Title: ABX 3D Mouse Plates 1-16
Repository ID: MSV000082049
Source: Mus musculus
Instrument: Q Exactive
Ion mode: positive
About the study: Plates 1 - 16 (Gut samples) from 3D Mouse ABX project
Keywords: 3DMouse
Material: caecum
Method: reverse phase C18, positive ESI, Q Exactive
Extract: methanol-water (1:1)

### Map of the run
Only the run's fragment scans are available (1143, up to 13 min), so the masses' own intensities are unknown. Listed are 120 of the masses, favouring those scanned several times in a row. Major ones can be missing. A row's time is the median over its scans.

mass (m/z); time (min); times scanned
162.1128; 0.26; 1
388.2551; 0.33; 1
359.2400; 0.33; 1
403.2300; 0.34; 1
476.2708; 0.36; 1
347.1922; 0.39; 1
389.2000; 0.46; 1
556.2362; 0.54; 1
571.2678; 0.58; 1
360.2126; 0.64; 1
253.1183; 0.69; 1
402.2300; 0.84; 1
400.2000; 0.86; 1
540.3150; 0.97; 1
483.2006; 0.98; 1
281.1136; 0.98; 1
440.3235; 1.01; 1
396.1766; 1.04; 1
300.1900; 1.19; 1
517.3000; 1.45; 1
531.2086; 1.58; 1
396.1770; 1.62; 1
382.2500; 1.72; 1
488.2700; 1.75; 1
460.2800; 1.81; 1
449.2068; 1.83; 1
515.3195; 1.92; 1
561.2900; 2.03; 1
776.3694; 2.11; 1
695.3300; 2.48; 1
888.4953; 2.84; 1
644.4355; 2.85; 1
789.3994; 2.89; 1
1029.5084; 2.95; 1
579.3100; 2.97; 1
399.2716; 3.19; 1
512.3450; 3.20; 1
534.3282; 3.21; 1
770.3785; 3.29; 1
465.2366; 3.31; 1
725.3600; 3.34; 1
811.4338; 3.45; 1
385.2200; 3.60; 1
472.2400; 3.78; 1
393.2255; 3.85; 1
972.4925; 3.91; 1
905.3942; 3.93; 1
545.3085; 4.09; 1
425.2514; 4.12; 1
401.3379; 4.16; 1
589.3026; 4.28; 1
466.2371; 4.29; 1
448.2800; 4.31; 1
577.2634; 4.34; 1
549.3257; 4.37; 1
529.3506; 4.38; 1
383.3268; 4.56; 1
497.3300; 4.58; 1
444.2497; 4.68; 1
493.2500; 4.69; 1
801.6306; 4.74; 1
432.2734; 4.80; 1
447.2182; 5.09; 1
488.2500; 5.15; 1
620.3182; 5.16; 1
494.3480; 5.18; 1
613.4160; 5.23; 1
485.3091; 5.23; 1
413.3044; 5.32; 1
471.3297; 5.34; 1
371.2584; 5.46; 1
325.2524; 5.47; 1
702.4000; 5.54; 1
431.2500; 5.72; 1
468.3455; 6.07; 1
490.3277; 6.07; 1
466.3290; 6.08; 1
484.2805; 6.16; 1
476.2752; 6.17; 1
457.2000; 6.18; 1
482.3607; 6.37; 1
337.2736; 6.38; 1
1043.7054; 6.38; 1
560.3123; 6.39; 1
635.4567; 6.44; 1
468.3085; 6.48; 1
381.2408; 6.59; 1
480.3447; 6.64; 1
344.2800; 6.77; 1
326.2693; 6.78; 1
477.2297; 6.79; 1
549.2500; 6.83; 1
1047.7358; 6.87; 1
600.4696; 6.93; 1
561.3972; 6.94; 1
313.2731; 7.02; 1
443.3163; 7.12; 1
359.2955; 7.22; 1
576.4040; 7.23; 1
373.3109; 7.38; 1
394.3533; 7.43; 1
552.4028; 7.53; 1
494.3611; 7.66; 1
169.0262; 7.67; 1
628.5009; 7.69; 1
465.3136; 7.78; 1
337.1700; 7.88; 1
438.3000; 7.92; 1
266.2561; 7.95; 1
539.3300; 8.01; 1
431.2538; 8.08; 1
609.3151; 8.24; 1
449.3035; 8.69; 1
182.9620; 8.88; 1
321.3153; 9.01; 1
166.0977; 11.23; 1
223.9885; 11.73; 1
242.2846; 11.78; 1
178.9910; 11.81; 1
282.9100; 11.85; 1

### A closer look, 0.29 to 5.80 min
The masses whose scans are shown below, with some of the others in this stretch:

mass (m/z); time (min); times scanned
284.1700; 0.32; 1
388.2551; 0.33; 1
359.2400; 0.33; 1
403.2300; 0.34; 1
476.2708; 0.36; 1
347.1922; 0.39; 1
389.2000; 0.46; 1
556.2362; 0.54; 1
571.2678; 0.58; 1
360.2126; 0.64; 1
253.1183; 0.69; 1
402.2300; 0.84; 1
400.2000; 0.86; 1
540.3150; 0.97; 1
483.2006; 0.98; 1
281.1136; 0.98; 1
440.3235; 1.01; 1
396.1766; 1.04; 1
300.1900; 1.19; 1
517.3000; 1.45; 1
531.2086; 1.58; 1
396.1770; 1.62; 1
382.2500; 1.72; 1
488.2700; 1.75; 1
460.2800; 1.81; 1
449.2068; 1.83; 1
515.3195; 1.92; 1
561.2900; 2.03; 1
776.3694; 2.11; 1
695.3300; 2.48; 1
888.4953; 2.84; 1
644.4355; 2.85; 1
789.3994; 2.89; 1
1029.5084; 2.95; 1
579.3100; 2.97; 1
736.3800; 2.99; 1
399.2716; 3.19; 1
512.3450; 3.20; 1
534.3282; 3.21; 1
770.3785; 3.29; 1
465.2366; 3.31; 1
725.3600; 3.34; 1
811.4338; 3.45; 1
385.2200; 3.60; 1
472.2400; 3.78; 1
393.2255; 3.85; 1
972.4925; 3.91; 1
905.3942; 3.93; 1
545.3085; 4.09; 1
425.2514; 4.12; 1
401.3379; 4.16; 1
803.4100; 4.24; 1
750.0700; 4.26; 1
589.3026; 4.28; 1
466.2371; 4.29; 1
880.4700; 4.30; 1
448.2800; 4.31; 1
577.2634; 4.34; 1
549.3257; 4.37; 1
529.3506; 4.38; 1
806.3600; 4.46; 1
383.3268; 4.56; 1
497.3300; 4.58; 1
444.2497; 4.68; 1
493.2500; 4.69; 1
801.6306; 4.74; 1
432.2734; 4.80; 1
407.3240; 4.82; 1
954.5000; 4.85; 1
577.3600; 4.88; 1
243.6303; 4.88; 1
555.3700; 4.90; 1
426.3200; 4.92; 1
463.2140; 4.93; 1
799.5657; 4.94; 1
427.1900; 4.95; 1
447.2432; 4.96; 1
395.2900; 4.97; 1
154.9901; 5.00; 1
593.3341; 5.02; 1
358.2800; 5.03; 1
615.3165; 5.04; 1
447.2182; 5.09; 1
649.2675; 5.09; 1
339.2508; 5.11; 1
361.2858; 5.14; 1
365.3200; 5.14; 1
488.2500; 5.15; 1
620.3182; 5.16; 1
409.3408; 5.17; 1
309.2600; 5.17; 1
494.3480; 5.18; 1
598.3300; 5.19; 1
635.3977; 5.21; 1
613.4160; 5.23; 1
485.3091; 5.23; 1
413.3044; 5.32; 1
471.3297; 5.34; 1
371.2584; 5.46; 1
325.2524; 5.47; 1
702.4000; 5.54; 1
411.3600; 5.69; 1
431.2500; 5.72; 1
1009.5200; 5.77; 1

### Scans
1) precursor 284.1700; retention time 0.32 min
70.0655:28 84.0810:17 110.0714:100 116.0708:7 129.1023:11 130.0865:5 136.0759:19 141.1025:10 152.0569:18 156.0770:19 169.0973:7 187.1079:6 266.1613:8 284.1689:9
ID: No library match. No confident formula. Fragments with one fitting formula: 169.0973 C8H13N2O2+, 156.0770 C6H10N3O2+, 141.1025 C7H13N2O+, 136.0759 C8H10NO+, 130.0865 C6H12NO2+, 129.1023 C6H13N2O+, 116.0708 C5H10NO2+, 110.0714 C5H8N3+, 84.0810 C5H10N+, 70.0655 C4H8N+. Commonly read as 136.0759 (tyrosine immonium), 110.0714 (histidine immonium), 84.0810 (lysine or pipecolate immonium), though other structures fit.

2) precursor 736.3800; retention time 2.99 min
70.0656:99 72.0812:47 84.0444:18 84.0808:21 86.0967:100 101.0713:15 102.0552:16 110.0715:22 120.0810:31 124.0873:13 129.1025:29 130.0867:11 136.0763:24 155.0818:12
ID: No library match. Formula candidates: C38H55N3NaO10+, score 0.26. Fragments with one fitting formula: 155.0818 C7H11N2O2+, 136.0763 C8H10NO+, 130.0867 C6H12NO2+, 129.1025 C6H13N2O+, 124.0873 C6H10N3+, 120.0810 C8H10N+, 110.0715 C5H8N3+, 102.0552 C4H8NO2+, 101.0713 C4H9N2O+, 86.0967 C5H12N+, 84.0808 C5H10N+, 84.0444 C4H6NO+, 72.0812 C4H10N+, 70.0656 C4H8N+. Commonly read as 136.0763 (tyrosine immonium), 120.0810 (phenylalanine immonium), 110.0715 (histidine immonium), though other structures fit.

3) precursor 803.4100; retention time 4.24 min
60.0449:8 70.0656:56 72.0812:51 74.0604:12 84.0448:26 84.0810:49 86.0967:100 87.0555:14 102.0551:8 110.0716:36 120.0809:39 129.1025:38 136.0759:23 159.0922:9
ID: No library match. No confident formula. Fragments with one fitting formula: 159.0922 C10H11N2+, 136.0759 C8H10NO+, 129.1025 C6H13N2O+, 120.0809 C8H10N+, 110.0716 C5H8N3+, 102.0551 C4H8NO2+, 87.0555 C3H7N2O+, 86.0967 C5H12N+, 84.0810 C5H10N+, 84.0448 C4H6NO+, 74.0604 C3H8NO+, 72.0812 C4H10N+, 70.0656 C4H8N+, 60.0449 C2H6NO+. Commonly read as 136.0759 (tyrosine immonium), 120.0809 (phenylalanine immonium), 110.0716 (histidine immonium), though other structures fit.

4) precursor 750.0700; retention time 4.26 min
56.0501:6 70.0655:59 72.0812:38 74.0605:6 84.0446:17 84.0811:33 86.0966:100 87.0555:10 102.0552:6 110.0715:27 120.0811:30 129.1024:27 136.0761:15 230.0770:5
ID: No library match. No confident formula. Fragments with one fitting formula: 136.0761 C8H10NO+, 129.1024 C6H13N2O+, 120.0811 C8H10N+, 110.0715 C5H8N3+, 102.0552 C4H8NO2+, 87.0555 C3H7N2O+, 86.0966 C5H12N+, 84.0811 C5H10N+, 84.0446 C4H6NO+, 74.0605 C3H8NO+, 72.0812 C4H10N+, 70.0655 C4H8N+, 56.0501 C3H6N+. Commonly read as 136.0761 (tyrosine immonium), 120.0811 (phenylalanine immonium), 110.0715 (histidine immonium), though other structures fit.

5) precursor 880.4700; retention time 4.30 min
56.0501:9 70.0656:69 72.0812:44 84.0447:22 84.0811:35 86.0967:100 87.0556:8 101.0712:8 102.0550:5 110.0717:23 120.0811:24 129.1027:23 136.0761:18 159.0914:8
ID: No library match. No confident formula. Fragments with one fitting formula: 159.0914 C10H11N2+, 136.0761 C8H10NO+, 129.1027 C6H13N2O+, 120.0811 C8H10N+, 110.0717 C5H8N3+, 101.0712 C4H9N2O+, 87.0556 C3H7N2O+, 86.0967 C5H12N+, 84.0811 C5H10N+, 84.0447 C4H6NO+, 72.0812 C4H10N+, 70.0656 C4H8N+, 56.0501 C3H6N+. Commonly read as 136.0761 (tyrosine immonium), 120.0811 (phenylalanine immonium), 110.0717 (histidine immonium), though other structures fit.

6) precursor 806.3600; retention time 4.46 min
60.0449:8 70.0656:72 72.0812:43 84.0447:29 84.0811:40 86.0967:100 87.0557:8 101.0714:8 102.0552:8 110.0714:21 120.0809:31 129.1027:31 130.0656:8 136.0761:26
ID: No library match. No confident formula. Fragments with one fitting formula: 136.0761 C8H10NO+, 130.0656 C9H8N+, 129.1027 C6H13N2O+, 120.0809 C8H10N+, 110.0714 C5H8N3+, 102.0552 C4H8NO2+, 101.0714 C4H9N2O+, 87.0557 C3H7N2O+, 86.0967 C5H12N+, 84.0811 C5H10N+, 84.0447 C4H6NO+, 72.0812 C4H10N+, 70.0656 C4H8N+, 60.0449 C2H6NO+. Commonly read as 136.0761 (tyrosine immonium), 120.0809 (phenylalanine immonium), 110.0714 (histidine immonium), though other structures fit.

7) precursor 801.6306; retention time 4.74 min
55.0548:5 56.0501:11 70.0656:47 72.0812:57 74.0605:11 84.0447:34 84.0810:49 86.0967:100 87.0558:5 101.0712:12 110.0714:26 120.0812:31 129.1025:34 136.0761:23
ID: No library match. No confident formula. Fragments with one fitting formula: 136.0761 C8H10NO+, 129.1025 C6H13N2O+, 120.0812 C8H10N+, 110.0714 C5H8N3+, 101.0712 C4H9N2O+, 87.0558 C3H7N2O+, 86.0967 C5H12N+, 84.0810 C5H10N+, 84.0447 C4H6NO+, 74.0605 C3H8NO+, 72.0812 C4H10N+, 70.0656 C4H8N+, 56.0501 C3H6N+, 55.0548 C4H7+. Commonly read as 136.0761 (tyrosine immonium), 120.0812 (phenylalanine immonium), 110.0714 (histidine immonium), though other structures fit.

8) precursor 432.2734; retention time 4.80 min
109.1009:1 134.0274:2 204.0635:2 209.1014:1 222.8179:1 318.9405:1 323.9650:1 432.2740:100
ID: Best ion formula, uncertain: C23H39NNaO5+. This ion alone may not settle the call.

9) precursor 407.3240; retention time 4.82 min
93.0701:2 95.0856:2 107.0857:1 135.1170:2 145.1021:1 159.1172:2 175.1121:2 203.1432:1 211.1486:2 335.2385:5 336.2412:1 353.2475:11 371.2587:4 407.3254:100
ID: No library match. No confident formula. Fragments with one fitting formula: 159.1172 C12H15+, 145.1021 C11H13+, 135.1170 C10H15+, 107.0857 C8H11+, 95.0856 C7H11+, 93.0701 C7H9+.

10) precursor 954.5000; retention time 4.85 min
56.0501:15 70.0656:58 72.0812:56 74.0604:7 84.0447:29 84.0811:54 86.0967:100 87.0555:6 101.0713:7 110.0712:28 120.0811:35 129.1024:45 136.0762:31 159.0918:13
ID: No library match. No confident formula. Fragments with one fitting formula: 159.0918 C10H11N2+, 136.0762 C8H10NO+, 129.1024 C6H13N2O+, 120.0811 C8H10N+, 110.0712 C5H8N3+, 101.0713 C4H9N2O+, 87.0555 C3H7N2O+, 86.0967 C5H12N+, 84.0811 C5H10N+, 84.0447 C4H6NO+, 74.0604 C3H8NO+, 72.0812 C4H10N+, 70.0656 C4H8N+, 56.0501 C3H6N+. Commonly read as 136.0762 (tyrosine immonium), 120.0811 (phenylalanine immonium), 110.0712 (histidine immonium), though other structures fit.

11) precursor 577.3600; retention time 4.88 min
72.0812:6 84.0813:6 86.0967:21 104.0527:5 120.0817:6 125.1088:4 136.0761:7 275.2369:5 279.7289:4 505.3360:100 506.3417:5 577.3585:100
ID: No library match. No confident formula. Fragments with one fitting formula: 136.0761 C8H10NO+, 86.0967 C5H12N+, 84.0813 C5H10N+, 72.0812 C4H10N+. Commonly read as 86.0967 (leucine or isoleucine immonium), though other structures fit.

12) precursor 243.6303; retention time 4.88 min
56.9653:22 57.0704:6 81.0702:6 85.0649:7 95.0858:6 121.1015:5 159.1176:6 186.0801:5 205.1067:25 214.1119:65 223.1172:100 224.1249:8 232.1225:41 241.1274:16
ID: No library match. No confident formula.

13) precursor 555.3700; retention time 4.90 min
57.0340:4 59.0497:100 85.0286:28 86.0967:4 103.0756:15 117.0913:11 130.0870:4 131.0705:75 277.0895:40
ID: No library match. No confident formula. Fragments with one fitting formula: 131.0705 C6H11O3+, 117.0913 C6H13O2+, 103.0756 C5H11O2+, 85.0286 C4H5O2+, 59.0497 C3H7O+.

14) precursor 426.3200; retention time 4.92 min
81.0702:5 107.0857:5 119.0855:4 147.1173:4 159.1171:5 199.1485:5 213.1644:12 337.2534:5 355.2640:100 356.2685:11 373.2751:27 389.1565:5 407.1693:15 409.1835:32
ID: Likely cholic acid, CC(CCC(=O)O)C1CCC2C3C(O)CC4CC(O)CCC4(C)C3CC(O)C12C or a close isomer (C24H40O5, [M+NH4]+). Estimated probability 0.86. Likely class: Steroids and steroid derivatives.
Chance of each structure for C24H40O5 [M+NH4]+:
cholic acid, CC(CCC(=O)O)C1CCC2C3C(O)CC4CC(O)CCC4(C)C3CC(O)C12C, p=38%
6a,12a-Dihydroxylithocholic acid, CC(CCC(=O)O)C1CCC2C3CC(O)C4CC(O)CCC4(C)C3CC(O)C12C, p=5%
avicholic acid, CC(CCC(=O)O)C1C(O)CC2C3C(O)CC4CC(O)CCC4(C)C3CCC21C, p=4%
other, p=53%
Annotated peaks:
81.0702 C6H9+
107.0857 C8H11+
147.1173 C11H15+
159.1171 C12H15+
199.1485 C15H19+
213.1644 C16H21+
337.2534 C24H33O+
355.2640 C24H35O2+
373.2751 C24H37O3+ (2 H2O + NH3 lost)

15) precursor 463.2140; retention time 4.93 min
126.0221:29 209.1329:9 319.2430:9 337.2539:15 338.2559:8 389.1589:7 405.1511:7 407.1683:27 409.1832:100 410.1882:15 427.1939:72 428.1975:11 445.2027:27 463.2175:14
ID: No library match. No confident formula. Precursor loses 2 H2O to 427.1939, 3 H2O to 409.1832.

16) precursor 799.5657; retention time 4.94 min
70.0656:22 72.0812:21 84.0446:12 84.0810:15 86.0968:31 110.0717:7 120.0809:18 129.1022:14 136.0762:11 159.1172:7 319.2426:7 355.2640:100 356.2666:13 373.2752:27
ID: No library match. No confident formula. Fragments with one fitting formula: 159.1172 C12H15+, 136.0762 C8H10NO+, 129.1022 C6H13N2O+, 120.0809 C8H10N+, 110.0717 C5H8N3+, 86.0968 C5H12N+, 84.0810 C5H10N+, 84.0446 C4H6NO+, 72.0812 C4H10N+, 70.0656 C4H8N+. Commonly read as 120.0809 (phenylalanine immonium), 86.0968 (leucine or isoleucine immonium), 84.0810 (lysine or pipecolate immonium), though other structures fit.

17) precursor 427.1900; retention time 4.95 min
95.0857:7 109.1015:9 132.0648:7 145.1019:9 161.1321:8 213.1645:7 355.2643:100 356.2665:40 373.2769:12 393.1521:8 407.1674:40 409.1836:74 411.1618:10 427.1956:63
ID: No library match. No confident formula. Fragments with one fitting formula: 145.1019 C11H13+, 109.1015 C8H13+, 95.0857 C7H11+.

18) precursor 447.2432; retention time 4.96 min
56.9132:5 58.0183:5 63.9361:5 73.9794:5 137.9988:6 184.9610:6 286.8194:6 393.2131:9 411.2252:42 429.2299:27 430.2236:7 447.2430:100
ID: Best ion formula, uncertain: C28H32FN2O2+. A better scan would help confirm this.

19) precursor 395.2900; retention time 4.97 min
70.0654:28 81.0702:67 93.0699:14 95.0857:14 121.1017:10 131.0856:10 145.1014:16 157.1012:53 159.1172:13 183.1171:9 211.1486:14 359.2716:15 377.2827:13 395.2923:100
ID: Best ion formula, uncertain: C22H39N2O4+. A better scan would help confirm this. Estimated probability 0.74.
Annotated peaks:
70.0654 C4H8N+
81.0702 C6H9+
93.0699 C7H9+
95.0857 C7H11+
121.1017 C9H13+
131.0856 C10H11+
145.1014 C11H13+
157.1012 C12H13+
159.1172 C12H15+
183.1171 C14H15+
211.1486 C16H19+
395.2923 precursor

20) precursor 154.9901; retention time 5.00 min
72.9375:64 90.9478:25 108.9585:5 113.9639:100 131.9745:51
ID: Reads as inorganic or metal-containing ion. Estimated probability 0.80.

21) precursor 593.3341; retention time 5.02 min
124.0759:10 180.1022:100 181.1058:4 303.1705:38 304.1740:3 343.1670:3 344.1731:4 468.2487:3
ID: [M+H]+ of C33H44N4O6; best candidate, uncertain: Urobilinogen, CCC1=C(C)C(Cc2[nH]c(Cc3[nH]c(CC4NC(=O)C(C)=C4CC)c(C)c3CCC(=O)O)c(CCC(=O)O)c2C)NC1=O. Estimated probability 0.70.
Chance of each structure for C33H44N4O6 [M+H]+:
Urobilinogen, CCC1=C(C)C(Cc2[nH]c(Cc3[nH]c(CC4NC(=O)C(C)=C4CC)c(C)c3CCC(=O)O)c(CCC(=O)O)c2C)NC1=O, p=70%
CCC1=C(C)C(Cc2[nH]c(Cc3[nH]c(CC4NC(=O)C(CC)=C4C)c(C)c3CCC(=O)O)c(CCC(=O)O)c2C)NC1=O, p=6%
other, p=24%
Annotated peaks:
124.0759 C7H10NO+
180.1022 C10H14NO2+
303.1705 C17H23N2O3+

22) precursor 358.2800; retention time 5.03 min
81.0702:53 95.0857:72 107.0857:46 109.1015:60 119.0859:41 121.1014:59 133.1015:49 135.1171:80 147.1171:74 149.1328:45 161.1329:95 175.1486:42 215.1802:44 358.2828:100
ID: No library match. No confident formula. Fragments with one fitting formula: 149.1328 C11H17+, 147.1171 C11H15+, 135.1171 C10H15+, 133.1015 C10H13+, 121.1014 C9H13+, 119.0859 C9H11+, 109.1015 C8H13+, 107.0857 C8H11+, 95.0857 C7H11+, 81.0702 C6H9+.

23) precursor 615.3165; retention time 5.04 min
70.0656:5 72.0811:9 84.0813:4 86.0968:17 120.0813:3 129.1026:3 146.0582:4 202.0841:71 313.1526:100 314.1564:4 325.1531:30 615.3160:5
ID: Comes out with scan 21, and the two masses fit one molecule, C33H44N4O6, as [M+H]+ there and [M+Na]+ here. [M+Na]+ of C33H44N4O6, probably Urobilinogen, CCC1=C(C)C(Cc2[nH]c(Cc3[nH]c(CC4NC(=O)C(C)=C4CC)c(C)c3CCC(=O)O)c(CCC(=O)O)c2C)NC1=O. Estimated probability 0.72.
Chance of each structure for C33H44N4O6 [M+Na]+:
Urobilinogen, CCC1=C(C)C(Cc2[nH]c(Cc3[nH]c(CC4NC(=O)C(C)=C4CC)c(C)c3CCC(=O)O)c(CCC(=O)O)c2C)NC1=O, p=72%
CCC1=C(C)C(Cc2[nH]c(Cc3[nH]c(CC4NC(=O)C(CC)=C4C)c(C)c3CCC(=O)O)c(CCC(=O)O)c2C)NC1=O, p=8%
other, p=20%
Annotated peaks:
70.0656 C4H8N+
72.0811 C4H10N+
86.0968 C5H12N+
146.0582 C7H9NNaO+
202.0841 C10H13NNaO2+
325.1531 C17H22N2NaO3+
615.3160 precursor

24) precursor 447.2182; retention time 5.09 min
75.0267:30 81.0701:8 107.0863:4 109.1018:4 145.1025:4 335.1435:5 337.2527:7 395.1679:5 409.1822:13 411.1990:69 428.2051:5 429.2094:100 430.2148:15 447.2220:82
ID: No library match. No confident formula. Precursor loses H2O to 429.2094. Fragments with one fitting formula: 81.0701 C6H9+.

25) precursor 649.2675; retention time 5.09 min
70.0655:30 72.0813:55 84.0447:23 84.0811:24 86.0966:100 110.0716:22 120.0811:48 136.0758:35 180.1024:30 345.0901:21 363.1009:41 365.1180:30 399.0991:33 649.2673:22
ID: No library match. No confident formula. Fragments with one fitting formula: 136.0758 C8H10NO+, 120.0811 C8H10N+, 110.0716 C5H8N3+, 86.0966 C5H12N+, 84.0811 C5H10N+, 84.0447 C4H6NO+, 72.0813 C4H10N+, 70.0655 C4H8N+. Commonly read as 136.0758 (tyrosine immonium), 120.0811 (phenylalanine immonium), 110.0716 (histidine immonium), though other structures fit.

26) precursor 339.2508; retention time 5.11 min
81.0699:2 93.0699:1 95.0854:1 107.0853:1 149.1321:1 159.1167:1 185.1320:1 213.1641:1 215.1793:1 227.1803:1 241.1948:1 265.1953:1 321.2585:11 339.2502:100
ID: Best ion formula, uncertain: C18H36NaO4+. The call may need more than this one scan.

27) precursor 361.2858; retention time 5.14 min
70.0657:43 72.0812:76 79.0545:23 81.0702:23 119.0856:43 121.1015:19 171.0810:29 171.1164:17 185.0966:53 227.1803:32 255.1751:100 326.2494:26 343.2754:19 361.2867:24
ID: Best ion formula, uncertain: C22H37N2O2+. This ion alone may not settle the call. Estimated probability 0.67.
Annotated peaks:
70.0657 C4H8N+
72.0812 C4H10N+
79.0545 C6H7+
81.0702 C6H9+
119.0856 C9H11+
121.1015 C9H13+
171.0810 C12H11O+
171.1164 C13H15+
185.0966 C13H13O+
227.1803 C17H23+
326.2494 C22H32NO+ (H2O + NH3 lost)
343.2754 C22H35N2O+ (H2O lost)
361.2867 precursor

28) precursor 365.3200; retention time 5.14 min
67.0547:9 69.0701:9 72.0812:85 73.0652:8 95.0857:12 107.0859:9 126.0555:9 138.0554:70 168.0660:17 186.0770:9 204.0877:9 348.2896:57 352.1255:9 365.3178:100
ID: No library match. No confident formula. Fragments with one fitting formula: 138.0554 C7H8NO2+, 126.0555 C6H8NO2+, 107.0859 C8H11+, 95.0857 C7H11+, 73.0652 C4H9O+, 72.0812 C4H10N+, 69.0701 C5H9+, 67.0547 C5H7+.

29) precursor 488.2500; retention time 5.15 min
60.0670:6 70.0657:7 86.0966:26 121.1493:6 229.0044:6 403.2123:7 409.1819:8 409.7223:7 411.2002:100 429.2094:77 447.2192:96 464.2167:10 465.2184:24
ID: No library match. No confident formula. Fragments with one fitting formula: 86.0966 C5H12N+, 70.0657 C4H8N+. Commonly read as 86.0966 (leucine or isoleucine immonium), though other structures fit.

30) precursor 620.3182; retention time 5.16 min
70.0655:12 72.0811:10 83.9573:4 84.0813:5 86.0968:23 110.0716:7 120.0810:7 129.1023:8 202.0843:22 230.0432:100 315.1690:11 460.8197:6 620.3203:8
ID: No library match. Formula candidates: C31H46N3O10+, score 0.10. Fragments with one fitting formula: 129.1023 C6H13N2O+, 120.0810 C8H10N+, 110.0716 C5H8N3+, 86.0968 C5H12N+, 84.0813 C5H10N+, 72.0811 C4H10N+, 70.0655 C4H8N+. Commonly read as 86.0968 (leucine or isoleucine immonium), though other structures fit.

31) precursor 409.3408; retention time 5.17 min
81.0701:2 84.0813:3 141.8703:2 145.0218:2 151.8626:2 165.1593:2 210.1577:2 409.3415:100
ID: Ion formula C22H46N2NaO3+; adduct and structure open. This ion alone may not settle the call.

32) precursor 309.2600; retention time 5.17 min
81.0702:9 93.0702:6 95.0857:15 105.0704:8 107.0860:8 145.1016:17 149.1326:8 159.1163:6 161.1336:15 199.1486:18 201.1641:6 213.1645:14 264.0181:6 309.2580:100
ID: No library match. No confident formula. Fragments with one fitting formula: 149.1326 C11H17+, 145.1016 C11H13+, 107.0860 C8H11+, 105.0704 C8H9+, 95.0857 C7H11+, 93.0702 C7H9+, 81.0702 C6H9+.

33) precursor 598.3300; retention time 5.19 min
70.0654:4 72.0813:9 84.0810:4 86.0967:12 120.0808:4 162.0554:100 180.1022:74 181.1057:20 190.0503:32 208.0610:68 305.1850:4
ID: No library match. No confident formula. Fragments with one fitting formula: 86.0967 C5H12N+, 72.0813 C4H10N+.

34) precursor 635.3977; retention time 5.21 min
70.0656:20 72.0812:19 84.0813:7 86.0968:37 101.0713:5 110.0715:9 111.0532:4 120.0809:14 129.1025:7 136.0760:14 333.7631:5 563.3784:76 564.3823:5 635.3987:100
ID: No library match. No confident formula. Fragments with one fitting formula: 136.0760 C8H10NO+, 129.1025 C6H13N2O+, 120.0809 C8H10N+, 110.0715 C5H8N3+, 101.0713 C4H9N2O+, 86.0968 C5H12N+, 84.0813 C5H10N+, 72.0812 C4H10N+, 70.0656 C4H8N+. Commonly read as 136.0760 (tyrosine immonium), 120.0809 (phenylalanine immonium), 86.0968 (leucine or isoleucine immonium), though other structures fit.

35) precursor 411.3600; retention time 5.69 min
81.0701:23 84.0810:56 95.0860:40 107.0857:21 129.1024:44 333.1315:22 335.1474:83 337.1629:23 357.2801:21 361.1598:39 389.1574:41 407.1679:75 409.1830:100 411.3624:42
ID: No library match. No confident formula. Fragments with one fitting formula: 129.1024 C6H13N2O+, 107.0857 C8H11+, 95.0860 C7H11+, 84.0810 C5H10N+, 81.0701 C6H9+. Commonly read as 84.0810 (lysine or pipecolate immonium), though other structures fit.

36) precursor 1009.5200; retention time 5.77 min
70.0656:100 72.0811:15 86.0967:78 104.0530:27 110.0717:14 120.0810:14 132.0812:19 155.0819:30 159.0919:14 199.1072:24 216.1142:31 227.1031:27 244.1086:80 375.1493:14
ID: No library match. No confident formula. Fragments with one fitting formula: 159.0919 C10H11N2+, 155.0819 C7H11N2O2+, 132.0812 C9H10N+, 120.0810 C8H10N+, 110.0717 C5H8N3+, 86.0967 C5H12N+, 72.0811 C4H10N+, 70.0656 C4H8N+. Commonly read as 86.0967 (leucine or isoleucine immonium), 70.0656 (proline immonium), though other structures fit.

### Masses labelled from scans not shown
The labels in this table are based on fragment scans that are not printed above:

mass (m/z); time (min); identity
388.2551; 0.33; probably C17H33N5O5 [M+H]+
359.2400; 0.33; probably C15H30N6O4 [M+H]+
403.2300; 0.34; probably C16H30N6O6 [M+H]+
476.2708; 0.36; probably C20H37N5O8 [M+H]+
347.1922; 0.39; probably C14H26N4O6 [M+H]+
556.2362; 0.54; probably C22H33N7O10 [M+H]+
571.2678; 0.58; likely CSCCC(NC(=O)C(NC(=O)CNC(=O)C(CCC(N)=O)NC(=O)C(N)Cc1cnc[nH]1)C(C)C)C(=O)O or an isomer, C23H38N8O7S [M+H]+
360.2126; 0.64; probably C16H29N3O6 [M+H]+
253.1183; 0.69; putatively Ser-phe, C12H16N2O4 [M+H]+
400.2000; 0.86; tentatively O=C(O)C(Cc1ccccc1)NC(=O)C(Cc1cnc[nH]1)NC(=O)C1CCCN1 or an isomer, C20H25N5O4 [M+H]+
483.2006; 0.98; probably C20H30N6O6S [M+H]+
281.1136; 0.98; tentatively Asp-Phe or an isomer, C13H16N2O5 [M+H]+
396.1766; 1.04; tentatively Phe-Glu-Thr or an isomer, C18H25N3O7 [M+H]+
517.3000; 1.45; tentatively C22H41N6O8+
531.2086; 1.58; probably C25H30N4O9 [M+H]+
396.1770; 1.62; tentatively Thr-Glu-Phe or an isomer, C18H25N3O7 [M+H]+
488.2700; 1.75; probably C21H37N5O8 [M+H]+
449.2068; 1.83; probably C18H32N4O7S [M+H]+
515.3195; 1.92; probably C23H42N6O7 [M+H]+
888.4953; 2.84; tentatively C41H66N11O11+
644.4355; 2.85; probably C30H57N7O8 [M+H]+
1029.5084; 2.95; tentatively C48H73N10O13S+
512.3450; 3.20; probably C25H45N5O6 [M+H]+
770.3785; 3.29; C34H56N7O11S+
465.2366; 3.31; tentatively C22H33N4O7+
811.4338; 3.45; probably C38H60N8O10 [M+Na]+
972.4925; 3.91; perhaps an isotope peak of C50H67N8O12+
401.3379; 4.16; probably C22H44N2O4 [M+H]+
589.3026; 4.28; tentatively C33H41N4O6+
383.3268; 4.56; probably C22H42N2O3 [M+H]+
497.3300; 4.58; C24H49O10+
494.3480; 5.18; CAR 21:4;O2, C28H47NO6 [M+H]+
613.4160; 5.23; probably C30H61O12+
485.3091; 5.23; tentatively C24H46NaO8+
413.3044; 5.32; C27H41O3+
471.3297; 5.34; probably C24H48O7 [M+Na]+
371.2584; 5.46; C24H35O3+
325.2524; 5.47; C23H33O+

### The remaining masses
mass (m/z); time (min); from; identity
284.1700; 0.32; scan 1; unknown
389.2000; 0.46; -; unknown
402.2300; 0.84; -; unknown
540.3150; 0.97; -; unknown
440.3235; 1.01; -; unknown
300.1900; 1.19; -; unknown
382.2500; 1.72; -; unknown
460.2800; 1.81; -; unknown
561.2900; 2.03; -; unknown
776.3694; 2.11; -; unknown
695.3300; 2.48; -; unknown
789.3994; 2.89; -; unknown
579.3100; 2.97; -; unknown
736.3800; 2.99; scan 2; unknown
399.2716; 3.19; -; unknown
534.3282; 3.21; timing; probably [M+Na]+ of the molecule that gives 512.3450 (C25H45N5O6)
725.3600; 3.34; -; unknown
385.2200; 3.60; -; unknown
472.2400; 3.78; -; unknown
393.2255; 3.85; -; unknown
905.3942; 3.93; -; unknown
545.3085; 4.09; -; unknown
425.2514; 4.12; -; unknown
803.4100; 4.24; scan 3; unknown
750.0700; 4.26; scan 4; unknown
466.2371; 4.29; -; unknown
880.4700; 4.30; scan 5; unknown
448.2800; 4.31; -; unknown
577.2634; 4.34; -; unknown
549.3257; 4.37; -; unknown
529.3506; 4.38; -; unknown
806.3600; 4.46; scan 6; unknown
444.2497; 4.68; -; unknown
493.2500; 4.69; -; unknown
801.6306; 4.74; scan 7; unknown
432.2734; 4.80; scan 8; tentatively C23H39NNaO5+
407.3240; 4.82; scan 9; unknown
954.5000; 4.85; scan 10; unknown
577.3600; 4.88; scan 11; unknown
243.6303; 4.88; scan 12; unknown
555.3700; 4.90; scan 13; unknown
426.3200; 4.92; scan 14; likely cholic acid or an isomer, C24H40O5 [M+NH4]+
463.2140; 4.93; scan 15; unknown
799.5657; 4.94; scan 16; unknown
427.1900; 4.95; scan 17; unknown
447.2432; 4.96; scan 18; tentatively C28H32FN2O2+
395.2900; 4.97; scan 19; tentatively C22H39N2O4+
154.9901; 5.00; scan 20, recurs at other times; probably an inorganic or metal-containing ion (perhaps background, or a peak's tail)
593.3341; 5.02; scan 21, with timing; probably [M+H]+ of the molecule that gives 615.3165 (likely Urobilinogen)
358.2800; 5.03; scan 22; unknown
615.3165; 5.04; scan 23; likely Urobilinogen, C33H44N4O6 [M+Na]+
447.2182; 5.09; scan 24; unknown
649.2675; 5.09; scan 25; unknown
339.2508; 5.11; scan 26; tentatively C18H36NaO4+
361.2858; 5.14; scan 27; tentatively C22H37N2O2+
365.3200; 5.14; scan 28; unknown
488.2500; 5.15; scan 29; unknown
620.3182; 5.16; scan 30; unknown
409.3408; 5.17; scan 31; probably C22H46N2NaO3+
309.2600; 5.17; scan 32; unknown
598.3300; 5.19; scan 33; unknown
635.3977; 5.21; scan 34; unknown
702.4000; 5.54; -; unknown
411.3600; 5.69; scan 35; unknown
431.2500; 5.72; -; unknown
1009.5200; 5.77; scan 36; unknown

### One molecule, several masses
- At 3.20 min, 2 masses probably come from one molecule, C25H45N5O6: 512.3450 [M+H]+ and 534.3282 [M+Na]+.
- At 5.04 min, 2 masses probably come from one molecule, likely Urobilinogen (C33H44N4O6): 615.3165 [M+Na]+ and 593.3341 [M+H]+.